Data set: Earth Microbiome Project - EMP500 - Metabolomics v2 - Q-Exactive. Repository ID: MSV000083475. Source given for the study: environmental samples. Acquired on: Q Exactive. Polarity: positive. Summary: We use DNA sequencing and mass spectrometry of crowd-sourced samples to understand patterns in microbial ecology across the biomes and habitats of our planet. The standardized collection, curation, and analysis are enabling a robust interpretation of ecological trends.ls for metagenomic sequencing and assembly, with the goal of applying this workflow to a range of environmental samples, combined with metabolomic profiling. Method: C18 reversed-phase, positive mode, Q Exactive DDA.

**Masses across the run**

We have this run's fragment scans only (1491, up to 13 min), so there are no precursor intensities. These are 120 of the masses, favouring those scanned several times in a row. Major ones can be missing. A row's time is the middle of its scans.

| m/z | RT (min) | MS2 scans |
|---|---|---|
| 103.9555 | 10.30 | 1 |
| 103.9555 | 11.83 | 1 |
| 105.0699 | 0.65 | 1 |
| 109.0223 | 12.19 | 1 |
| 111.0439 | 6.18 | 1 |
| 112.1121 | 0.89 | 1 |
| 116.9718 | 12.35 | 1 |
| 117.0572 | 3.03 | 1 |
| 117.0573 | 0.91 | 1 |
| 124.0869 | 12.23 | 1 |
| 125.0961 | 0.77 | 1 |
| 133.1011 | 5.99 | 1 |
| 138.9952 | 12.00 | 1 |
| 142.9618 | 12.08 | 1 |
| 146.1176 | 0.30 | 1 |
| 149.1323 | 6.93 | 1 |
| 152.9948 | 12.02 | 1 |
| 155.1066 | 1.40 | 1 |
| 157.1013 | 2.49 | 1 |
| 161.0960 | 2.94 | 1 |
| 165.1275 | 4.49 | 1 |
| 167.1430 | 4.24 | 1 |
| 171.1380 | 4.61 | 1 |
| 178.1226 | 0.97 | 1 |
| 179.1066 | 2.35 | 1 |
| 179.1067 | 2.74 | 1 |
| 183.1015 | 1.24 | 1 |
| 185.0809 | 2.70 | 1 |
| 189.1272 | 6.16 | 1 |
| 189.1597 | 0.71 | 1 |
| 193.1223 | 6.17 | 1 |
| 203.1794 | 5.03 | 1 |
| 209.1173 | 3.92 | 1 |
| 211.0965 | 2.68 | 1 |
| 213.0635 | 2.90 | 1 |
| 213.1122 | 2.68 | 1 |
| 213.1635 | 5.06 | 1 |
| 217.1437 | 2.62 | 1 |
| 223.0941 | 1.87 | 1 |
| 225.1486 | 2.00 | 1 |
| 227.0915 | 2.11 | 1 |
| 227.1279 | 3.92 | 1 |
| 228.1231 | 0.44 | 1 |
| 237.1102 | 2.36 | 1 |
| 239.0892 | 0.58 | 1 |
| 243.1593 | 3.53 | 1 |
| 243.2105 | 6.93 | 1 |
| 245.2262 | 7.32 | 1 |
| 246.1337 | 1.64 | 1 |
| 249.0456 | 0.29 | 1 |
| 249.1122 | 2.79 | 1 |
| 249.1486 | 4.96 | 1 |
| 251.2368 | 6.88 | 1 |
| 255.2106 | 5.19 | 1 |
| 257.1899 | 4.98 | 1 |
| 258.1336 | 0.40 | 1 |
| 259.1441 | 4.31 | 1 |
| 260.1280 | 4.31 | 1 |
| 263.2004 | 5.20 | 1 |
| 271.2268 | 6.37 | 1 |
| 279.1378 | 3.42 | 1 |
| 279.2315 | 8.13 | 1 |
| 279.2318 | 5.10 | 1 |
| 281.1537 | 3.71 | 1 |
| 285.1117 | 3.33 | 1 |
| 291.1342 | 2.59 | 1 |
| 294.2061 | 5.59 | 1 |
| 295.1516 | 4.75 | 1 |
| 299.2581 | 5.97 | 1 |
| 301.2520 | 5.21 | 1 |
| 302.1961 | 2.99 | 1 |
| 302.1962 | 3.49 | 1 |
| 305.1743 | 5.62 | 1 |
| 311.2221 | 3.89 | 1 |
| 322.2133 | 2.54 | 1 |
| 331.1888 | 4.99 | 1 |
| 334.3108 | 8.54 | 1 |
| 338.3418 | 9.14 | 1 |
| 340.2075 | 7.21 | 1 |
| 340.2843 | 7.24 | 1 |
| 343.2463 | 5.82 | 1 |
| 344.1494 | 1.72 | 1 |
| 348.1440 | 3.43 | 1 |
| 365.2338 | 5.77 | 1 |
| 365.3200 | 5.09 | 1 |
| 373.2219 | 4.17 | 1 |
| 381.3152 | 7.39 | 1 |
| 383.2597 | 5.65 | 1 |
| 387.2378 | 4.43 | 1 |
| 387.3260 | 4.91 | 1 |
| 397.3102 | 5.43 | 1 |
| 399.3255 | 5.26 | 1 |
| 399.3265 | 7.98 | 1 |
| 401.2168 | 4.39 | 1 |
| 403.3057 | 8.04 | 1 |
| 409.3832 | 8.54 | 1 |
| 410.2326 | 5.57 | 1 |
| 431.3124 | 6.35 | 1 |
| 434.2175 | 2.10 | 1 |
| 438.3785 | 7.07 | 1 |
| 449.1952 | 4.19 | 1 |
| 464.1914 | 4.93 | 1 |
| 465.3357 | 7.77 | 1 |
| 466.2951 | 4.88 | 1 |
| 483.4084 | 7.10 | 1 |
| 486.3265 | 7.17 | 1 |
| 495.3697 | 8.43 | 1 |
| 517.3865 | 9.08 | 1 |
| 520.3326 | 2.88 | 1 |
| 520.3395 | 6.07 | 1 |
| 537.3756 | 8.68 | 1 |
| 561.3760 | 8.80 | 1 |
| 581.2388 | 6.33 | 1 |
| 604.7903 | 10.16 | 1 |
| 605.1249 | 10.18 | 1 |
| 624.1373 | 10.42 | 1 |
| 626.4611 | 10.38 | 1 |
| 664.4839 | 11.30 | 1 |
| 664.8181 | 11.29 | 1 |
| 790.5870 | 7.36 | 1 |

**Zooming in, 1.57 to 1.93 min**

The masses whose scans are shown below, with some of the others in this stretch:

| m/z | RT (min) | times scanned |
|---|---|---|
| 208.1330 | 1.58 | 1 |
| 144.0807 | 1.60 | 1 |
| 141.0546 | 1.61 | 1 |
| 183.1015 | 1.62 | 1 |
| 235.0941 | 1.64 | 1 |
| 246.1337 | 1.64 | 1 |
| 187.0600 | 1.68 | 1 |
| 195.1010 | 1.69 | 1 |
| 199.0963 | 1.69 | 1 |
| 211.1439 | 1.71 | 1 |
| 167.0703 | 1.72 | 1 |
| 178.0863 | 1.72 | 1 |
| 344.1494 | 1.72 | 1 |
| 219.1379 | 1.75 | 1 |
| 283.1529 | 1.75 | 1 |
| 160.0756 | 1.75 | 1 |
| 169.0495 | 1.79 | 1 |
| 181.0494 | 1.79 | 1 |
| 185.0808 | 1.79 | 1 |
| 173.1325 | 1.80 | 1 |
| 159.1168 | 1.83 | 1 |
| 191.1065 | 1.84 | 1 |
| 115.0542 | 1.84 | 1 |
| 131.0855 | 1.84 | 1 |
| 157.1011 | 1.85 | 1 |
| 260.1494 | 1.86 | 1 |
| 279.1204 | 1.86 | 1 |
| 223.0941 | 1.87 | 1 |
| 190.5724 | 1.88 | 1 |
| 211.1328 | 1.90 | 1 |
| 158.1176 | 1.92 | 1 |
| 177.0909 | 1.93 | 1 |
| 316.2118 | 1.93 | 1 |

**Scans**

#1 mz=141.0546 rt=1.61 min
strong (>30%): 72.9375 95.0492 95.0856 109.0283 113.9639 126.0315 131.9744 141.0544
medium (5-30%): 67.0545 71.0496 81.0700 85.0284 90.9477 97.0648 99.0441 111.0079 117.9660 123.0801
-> C7H9O3+; most likely C7H8O3 as [M+H]+. No structure assigned. Estimated probability 0.89.
Possible structures for C7H8O3 [M+H]+ (probability): 3-Methoxycatechol, COc1cccc(O)c1O 11%; 2-Methoxyhydroquinone, COc1cc(O)ccc1O 6%; 2-methoxyresorcinol, COc1c(O)cccc1O 5%; 4-Methoxybenzene-1,2-diol, COc1ccc(O)c(O)c1 4%; 4-methoxybenzene-1,3-diol, COc1ccc(O)cc1O 3%; other 71%
Peak formulas, by exact mass: 67.0545 C5H7+; 71.0496 C4H7O+; 85.0284 C4H5O2+; 95.0492 C6H7O+; 97.0648 C6H9O+; 99.0441 C5H7O2+; 109.0283 C6H5O2+; 111.0079 C5H3O3+; 126.0315 C6H6O3+•; 141.0544 C7H9O3+ (precursor)

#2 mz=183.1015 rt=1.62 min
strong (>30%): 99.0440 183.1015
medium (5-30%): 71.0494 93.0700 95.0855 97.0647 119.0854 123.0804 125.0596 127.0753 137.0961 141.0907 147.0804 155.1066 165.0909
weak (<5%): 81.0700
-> C10H15O3+; most likely C10H14O3 as [M+H]+. No structure assigned. Estimated probability 0.81.
Peak formulas, by exact mass: 71.0494 C4H7O+; 81.0700 C6H9+; 93.0700 C7H9+; 95.0855 C7H11+; 97.0647 C6H9O+; 99.0440 C5H7O2+; 119.0854 C9H11+; 123.0804 C8H11O+; 125.0596 C7H9O2+; 127.0753 C7H11O2+; 137.0961 C9H13O+; 141.0907 C8H13O2+; 147.0804 C10H11O+; 155.1066 C9H15O2+; 165.0909 C10H13O2+; 183.1015 C10H15O3+ (precursor)

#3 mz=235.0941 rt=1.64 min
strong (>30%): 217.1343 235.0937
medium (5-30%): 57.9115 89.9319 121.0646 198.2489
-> Ion formula probably C11H16NaO4+. This ion alone may not settle the call.

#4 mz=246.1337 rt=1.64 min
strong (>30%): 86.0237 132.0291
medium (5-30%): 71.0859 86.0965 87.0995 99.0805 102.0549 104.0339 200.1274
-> C11H20NO5+; most likely C11H19NO5 as [M+H]+. No structure assigned. Estimated probability 0.98.
Possible structures for C11H19NO5 [M+H]+ (probability): CCCCCC(=O)CC(NCC(=O)O)C(=O)O (in silico) 20%; other 80%
Peak formulas, by exact mass: 71.0859 C5H11+; 86.0237 C3H4NO2+; 86.0965 C5H12N+; 99.0805 C6H11O+; 102.0549 C4H8NO2+; 104.0339 C3H6NO3+; 132.0291 C4H6NO4+; 200.1274 C10H18NO3+

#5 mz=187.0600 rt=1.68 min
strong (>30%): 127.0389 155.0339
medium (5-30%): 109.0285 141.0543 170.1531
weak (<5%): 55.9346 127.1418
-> C8H11O5+; most likely C8H10O5 as [M+H]+. No structure assigned. Estimated probability 0.96.
Possible structures for C8H10O5 [M+H]+ (probability): 5,6-dimethoxybenzene-1,2,4-triol, COc1c(O)cc(O)c(O)c1OC 8%; 3,6-dimethoxybenzene-1,2,4-triol, COc1cc(O)c(OC)c(O)c1O (in silico) 7%; 2,4-dimethoxybenzene-1,3,5-triol, COc1c(O)cc(O)c(OC)c1O 4%; 4R-Talactone B, COC(=O)CC1=C(O)C(=O)OC1C 4%; other 77%
Peak formulas, by exact mass: 109.0285 C6H5O2+; 127.0389 C6H7O3+; 141.0543 C7H9O3+; 155.0339 C7H7O4+

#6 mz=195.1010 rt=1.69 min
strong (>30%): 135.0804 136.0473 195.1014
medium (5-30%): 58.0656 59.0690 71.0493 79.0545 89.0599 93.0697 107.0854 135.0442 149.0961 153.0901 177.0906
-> C11H15O3+; most likely C11H14O3 as [M+H]+. No structure assigned. Estimated probability 0.85.
Possible structures for C11H14O3 [M+H]+ (probability): Galiellalactone, CC1C=C2C(=O)OC3CCC(C1)C23O 18%; Dehydrololiolide, (R)-, CC1(C)CC(=O)CC2(C)OC(=O)C=C12 6%; 4a,5-dimethyl-4,5,6,7-tetrahydroisochromene-1,3-dione, CC1CCC=C2C(=O)OC(=O)CC21C 4%; 8-methyl-2-oxatricyclo[6.3.0.01,5]undecane-3,9-dione, CC12CCC3CC(=O)OC31CCC2=O 3%; other 69%
Peak formulas, by exact mass: 71.0493 C4H7O+; 79.0545 C6H7+; 93.0697 C7H9+; 107.0854 C8H11+; 135.0442 C8H7O2+; 135.0804 C9H11O+; 149.0961 C10H13O+; 153.0901 C9H13O2+; 177.0906 C11H13O2+; 195.1014 C11H15O3+ (precursor)

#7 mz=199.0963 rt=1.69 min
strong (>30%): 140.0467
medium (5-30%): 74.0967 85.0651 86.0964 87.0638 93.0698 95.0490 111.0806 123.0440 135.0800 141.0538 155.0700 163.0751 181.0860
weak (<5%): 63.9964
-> C10H15O4+ fits the precursor's mass; [M+H]+ of C10H14O4. Structure not assigned.
Peak formulas, by exact mass: 85.0651 C5H9O+; 93.0698 C7H9+; 95.0490 C6H7O+; 111.0806 C7H11O+; 123.0440 C7H7O2+; 135.0800 C9H11O+; 140.0467 C7H8O3+•; 141.0538 C7H9O3+; 155.0700 C8H11O3+; 163.0751 C10H11O2+; 181.0860 C10H13O3+

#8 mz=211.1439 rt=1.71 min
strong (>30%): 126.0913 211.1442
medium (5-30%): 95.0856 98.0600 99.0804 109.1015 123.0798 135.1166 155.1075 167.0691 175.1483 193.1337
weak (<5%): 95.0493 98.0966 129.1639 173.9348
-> Ion formula C11H19N2O2+; adduct and structure open. Estimated probability 0.99.
Peak formulas, by exact mass: 95.0493 C6H7O+; 95.0856 C7H11+; 98.0600 C5H8NO+; 98.0966 C6H12N+; 99.0804 C6H11O+; 109.1015 C8H13+; 123.0798 C8H11O+; 126.0913 C7H12NO+; 135.1166 C10H15+; 155.1075 C9H15O2+; 193.1337 C11H17N2O+; 211.1442 C11H19N2O2+ (precursor)

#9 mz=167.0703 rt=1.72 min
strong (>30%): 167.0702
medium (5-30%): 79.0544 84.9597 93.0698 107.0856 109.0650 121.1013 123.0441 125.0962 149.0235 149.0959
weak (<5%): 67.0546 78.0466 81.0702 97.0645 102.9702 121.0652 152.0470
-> C9H11O3+; most likely C9H10O3 as [M+H]+. No structure assigned. Estimated probability 0.81.
Peak formulas, by exact mass: 67.0546 C5H7+; 78.0466 C6H6+•; 79.0544 C6H7+; 81.0702 C6H9+; 93.0698 C7H9+; 97.0645 C6H9O+; 109.0650 C7H9O+; 121.0652 C8H9O+; 123.0441 C7H7O2+; 152.0470 C8H8O3+•; 167.0702 C9H11O3+ (precursor)

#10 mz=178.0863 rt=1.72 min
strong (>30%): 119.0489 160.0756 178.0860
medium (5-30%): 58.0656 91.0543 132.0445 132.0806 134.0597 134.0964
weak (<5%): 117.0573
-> Ion formula C10H12NO2+; adduct and structure open. Estimated probability 0.99.
Peak formulas, by exact mass: 58.0656 C3H8N+; 91.0543 C7H7+; 119.0489 C8H7O+; 132.0445 C8H6NO+; 132.0806 C9H10N+; 134.0597 C8H8NO+; 134.0964 C9H12N+; 160.0756 C10H10NO+; 178.0860 C10H12NO2+ (precursor)

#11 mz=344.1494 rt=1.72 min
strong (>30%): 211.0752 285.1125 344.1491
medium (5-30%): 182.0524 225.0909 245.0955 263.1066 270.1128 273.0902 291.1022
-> Ion formula probably C19H22NO5+. Estimated probability 0.84.
Peak formulas, by exact mass: 211.0752 C14H11O2+; 225.0909 C15H13O2+; 245.0955 C18H13O+; 263.1066 C18H15O2+; 270.1128 C16H16NO3+; 273.0902 C19H13O2+; 285.1125 C17H17O4+; 291.1022 C19H15O3+; 344.1491 C19H22NO5+ (precursor)

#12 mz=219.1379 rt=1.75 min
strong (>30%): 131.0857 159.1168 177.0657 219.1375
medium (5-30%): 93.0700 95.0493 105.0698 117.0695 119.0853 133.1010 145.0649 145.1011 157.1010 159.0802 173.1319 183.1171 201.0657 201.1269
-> Ion formula C14H19O2+; adduct and structure open. Estimated probability 1.00.
Peak formulas, by exact mass: 93.0700 C7H9+; 95.0493 C6H7O+; 105.0698 C8H9+; 117.0695 C9H9+; 119.0853 C9H11+; 131.0857 C10H11+; 133.1010 C10H13+; 145.0649 C10H9O+; 145.1011 C11H13+; 157.1010 C12H13+; 159.0802 C11H11O+; 159.1168 C12H15+; 173.1319 C13H17+; 183.1171 C14H15+; 201.1269 C14H17O+; 219.1375 C14H19O2+ (precursor)

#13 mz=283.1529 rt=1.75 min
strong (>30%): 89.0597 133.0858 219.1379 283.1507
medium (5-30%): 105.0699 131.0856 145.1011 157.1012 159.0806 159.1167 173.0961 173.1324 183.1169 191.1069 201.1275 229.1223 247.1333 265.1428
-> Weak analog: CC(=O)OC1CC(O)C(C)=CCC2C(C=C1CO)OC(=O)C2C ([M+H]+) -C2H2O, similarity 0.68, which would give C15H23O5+. Losses from the precursor: H2O to 265.1428, CH2O2 + H2O to 219.1379. Low-mass fragments fit 173.1324 C13H17+, 159.1167 C12H15+, 157.1012 C12H13+, 145.1011 C11H13+, 133.0858 C6H13O3+, 131.0856 C10H11+, 105.0699 C8H9+, 89.0597 C4H9O2+.

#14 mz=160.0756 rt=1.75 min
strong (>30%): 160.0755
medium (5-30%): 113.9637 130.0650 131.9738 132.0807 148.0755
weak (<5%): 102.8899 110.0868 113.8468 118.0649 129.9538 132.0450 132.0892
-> C10H10NO+; most likely C10H9NO as [M+H]+. No structure assigned. Estimated probability 0.84.
Possible structures for C10H9NO [M+H]+ (probability): Indole-3-acetaldehyde, O=CCc1c[nH]c2ccccc12 33%; other 67%
Peak formulas, by exact mass: 118.0649 C8H8N+; 130.0650 C9H8N+; 132.0450 C8H6NO+; 132.0807 C9H10N+; 160.0755 C10H10NO+ (precursor)

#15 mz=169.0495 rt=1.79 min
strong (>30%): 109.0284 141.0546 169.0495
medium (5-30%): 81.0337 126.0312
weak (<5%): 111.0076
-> C8H9O4+; most likely C8H8O4 as [M+H]+. No structure assigned. Estimated probability 0.84.
Peak formulas, by exact mass: 81.0337 C5H5O+; 109.0284 C6H5O2+; 111.0076 C5H3O3+; 126.0312 C6H6O3+•; 141.0546 C7H9O3+; 169.0495 C8H9O4+ (precursor)

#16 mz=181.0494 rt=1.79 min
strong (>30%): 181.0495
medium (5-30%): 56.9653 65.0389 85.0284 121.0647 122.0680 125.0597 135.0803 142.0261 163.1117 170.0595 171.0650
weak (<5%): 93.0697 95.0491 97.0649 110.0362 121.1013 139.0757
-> Ion formula C9H9O4+; adduct and structure open.

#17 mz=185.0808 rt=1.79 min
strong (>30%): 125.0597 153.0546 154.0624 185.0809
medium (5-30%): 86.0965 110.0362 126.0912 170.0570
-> Level 2: 3,4,5-Trimethoxyphenol | C9H12O4 | [M+H]+ | COc1cc(O)cc(OC)c1OC.
Peak formulas, by exact mass: 125.0597 C7H9O2+; 153.0546 C8H9O3+; 154.0624 C8H10O3+•; 185.0809 C9H13O4+ (precursor)

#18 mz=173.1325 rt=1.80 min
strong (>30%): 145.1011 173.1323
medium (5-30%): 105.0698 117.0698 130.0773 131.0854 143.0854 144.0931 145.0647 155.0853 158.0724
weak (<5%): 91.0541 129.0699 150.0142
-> Ion formula C13H17+; adduct and structure open. Estimated probability 1.00.
Peak formulas, by exact mass: 91.0541 C7H7+; 105.0698 C8H9+; 117.0698 C9H9+; 129.0699 C10H9+; 131.0854 C10H11+; 143.0854 C11H11+; 145.1011 C11H13+; 173.1323 C13H17+ (precursor)

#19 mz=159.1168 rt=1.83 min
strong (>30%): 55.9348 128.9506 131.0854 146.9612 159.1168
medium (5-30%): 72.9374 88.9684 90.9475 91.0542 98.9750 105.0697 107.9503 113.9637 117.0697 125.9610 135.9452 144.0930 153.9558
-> Ion formula C12H15+; adduct and structure open. This scan alone may not settle the call.

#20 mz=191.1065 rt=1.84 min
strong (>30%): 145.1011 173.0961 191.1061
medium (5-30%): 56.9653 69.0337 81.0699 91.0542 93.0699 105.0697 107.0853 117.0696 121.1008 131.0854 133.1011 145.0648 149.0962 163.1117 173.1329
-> Ion formula C12H15O2+; adduct and structure open. Estimated probability 1.00.
Peak formulas, by exact mass: 69.0337 C4H5O+; 81.0699 C6H9+; 91.0542 C7H7+; 93.0699 C7H9+; 105.0697 C8H9+; 107.0853 C8H11+; 117.0696 C9H9+; 131.0854 C10H11+; 133.1011 C10H13+; 145.0648 C10H9O+; 145.1011 C11H13+; 149.0962 C10H13O+; 163.1117 C11H15O+; 173.0961 C12H13O+; 191.1061 C12H15O2+ (precursor)

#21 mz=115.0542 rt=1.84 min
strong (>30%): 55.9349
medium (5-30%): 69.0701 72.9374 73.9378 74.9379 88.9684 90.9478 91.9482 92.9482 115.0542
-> Reads as inorganic or metal-containing ion. Estimated probability 0.80.

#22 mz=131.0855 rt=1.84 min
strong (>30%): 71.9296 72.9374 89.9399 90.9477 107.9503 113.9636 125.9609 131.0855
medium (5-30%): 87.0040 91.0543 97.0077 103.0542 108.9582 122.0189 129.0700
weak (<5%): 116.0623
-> Ion formula C10H11+; adduct and structure open. This ion alone may not settle the call. Much of the strong signal is not assigned to this ion.

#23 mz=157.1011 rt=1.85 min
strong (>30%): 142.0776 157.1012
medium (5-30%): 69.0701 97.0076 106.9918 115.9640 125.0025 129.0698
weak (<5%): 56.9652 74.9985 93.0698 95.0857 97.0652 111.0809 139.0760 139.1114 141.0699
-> Ion formula C12H13+; adduct and structure open. This ion alone may not settle the call. Estimated probability 0.98.
Peak formulas, by exact mass: 69.0701 C5H9+; 93.0698 C7H9+; 129.0698 C10H9+; 141.0699 C11H9+; 142.0776 C11H10+•; 157.1012 C12H13+ (precursor)

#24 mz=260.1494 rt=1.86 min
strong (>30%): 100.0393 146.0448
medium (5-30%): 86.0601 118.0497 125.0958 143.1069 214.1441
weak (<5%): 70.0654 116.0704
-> C12H22NO5+; most likely C12H21NO5 as [M+H]+. No structure assigned. Estimated probability 0.93.
Peak formulas, by exact mass: 70.0654 C4H8N+; 86.0601 C4H8NO+; 100.0393 C4H6NO2+; 116.0704 C5H10NO2+; 118.0497 C4H8NO3+; 125.0958 C8H13O+; 143.1069 C8H15O2+; 146.0448 C5H8NO4+; 214.1441 C11H20NO3+

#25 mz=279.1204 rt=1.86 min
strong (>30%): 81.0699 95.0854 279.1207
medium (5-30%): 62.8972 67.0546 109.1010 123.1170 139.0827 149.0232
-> Ion formula probably C13H20NaO5+. This ion alone may not settle the call. Estimated probability 0.72.
Peak formulas, by exact mass: 67.0546 C5H7+; 81.0699 C6H9+; 95.0854 C7H11+; 109.1010 C8H13+; 123.1170 C9H15+; 149.0232 C8H5O3+; 279.1207 C13H20NaO5+ (precursor)

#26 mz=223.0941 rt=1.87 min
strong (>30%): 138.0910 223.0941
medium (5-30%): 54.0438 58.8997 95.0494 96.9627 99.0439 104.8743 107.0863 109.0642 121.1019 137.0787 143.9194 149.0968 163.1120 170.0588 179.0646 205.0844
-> Ion formula probably C10H16NaO4+. This scan alone may not settle the call.

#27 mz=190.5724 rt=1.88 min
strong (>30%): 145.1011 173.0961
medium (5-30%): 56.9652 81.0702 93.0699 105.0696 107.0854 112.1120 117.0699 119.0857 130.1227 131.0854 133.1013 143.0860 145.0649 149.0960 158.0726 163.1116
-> Unknown.

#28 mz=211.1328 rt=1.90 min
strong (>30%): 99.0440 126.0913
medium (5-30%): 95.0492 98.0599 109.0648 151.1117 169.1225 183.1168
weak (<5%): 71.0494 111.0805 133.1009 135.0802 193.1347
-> C12H19O3+; most likely C12H18O3 as [M+H]+. No structure assigned.

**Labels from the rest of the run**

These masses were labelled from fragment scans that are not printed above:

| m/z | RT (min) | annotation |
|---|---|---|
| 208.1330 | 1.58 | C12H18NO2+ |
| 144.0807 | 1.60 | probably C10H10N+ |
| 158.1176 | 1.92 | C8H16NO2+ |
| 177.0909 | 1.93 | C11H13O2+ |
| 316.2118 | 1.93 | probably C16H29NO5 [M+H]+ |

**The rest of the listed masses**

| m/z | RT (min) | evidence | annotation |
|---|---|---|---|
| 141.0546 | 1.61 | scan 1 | probably C7H8O3 [M+H]+ |
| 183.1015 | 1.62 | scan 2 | probably C10H14O3 [M+H]+ |
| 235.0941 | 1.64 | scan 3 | tentatively C11H16NaO4+ |
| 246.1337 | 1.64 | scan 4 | probably C11H19NO5 [M+H]+ |
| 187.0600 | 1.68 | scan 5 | probably C8H10O5 [M+H]+ |
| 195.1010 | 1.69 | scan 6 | probably C11H14O3 [M+H]+ |
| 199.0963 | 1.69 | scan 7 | probably C10H14O4 [M+H]+ |
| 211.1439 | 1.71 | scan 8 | C11H19N2O2+ |
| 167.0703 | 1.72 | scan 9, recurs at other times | probably C9H10O3 [M+H]+ (perhaps background, or a peak's tail) |
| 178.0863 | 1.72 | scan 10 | C10H12NO2+ |
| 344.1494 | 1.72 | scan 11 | tentatively C19H22NO5+ |
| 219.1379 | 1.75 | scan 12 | C14H19O2+ |
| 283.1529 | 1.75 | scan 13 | unknown |
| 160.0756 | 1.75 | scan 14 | probably C10H9NO [M+H]+ |
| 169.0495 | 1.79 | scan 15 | probably C8H8O4 [M+H]+ |
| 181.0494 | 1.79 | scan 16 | probably C9H9O4+ |
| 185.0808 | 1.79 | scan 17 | putatively 3,4,5-Trimethoxyphenol, C9H12O4 [M+H]+ |
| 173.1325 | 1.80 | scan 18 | C13H17+ |
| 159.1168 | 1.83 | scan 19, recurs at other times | probably C12H15+ (perhaps background, or a peak's tail) |
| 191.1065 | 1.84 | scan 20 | C12H15O2+ |
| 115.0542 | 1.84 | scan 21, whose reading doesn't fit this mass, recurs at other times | unknown (perhaps background, or a peak's tail) |
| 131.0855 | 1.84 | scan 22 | probably C10H11+ (the spectrum may be mixed) |
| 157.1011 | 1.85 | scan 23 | probably C12H13+ |
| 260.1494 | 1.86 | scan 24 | probably C12H21NO5 [M+H]+ |
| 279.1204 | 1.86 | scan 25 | tentatively C13H20NaO5+ |
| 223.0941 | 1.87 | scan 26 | tentatively C10H16NaO4+ |
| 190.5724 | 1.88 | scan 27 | unknown |
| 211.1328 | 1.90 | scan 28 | probably C12H18O3 [M+H]+ |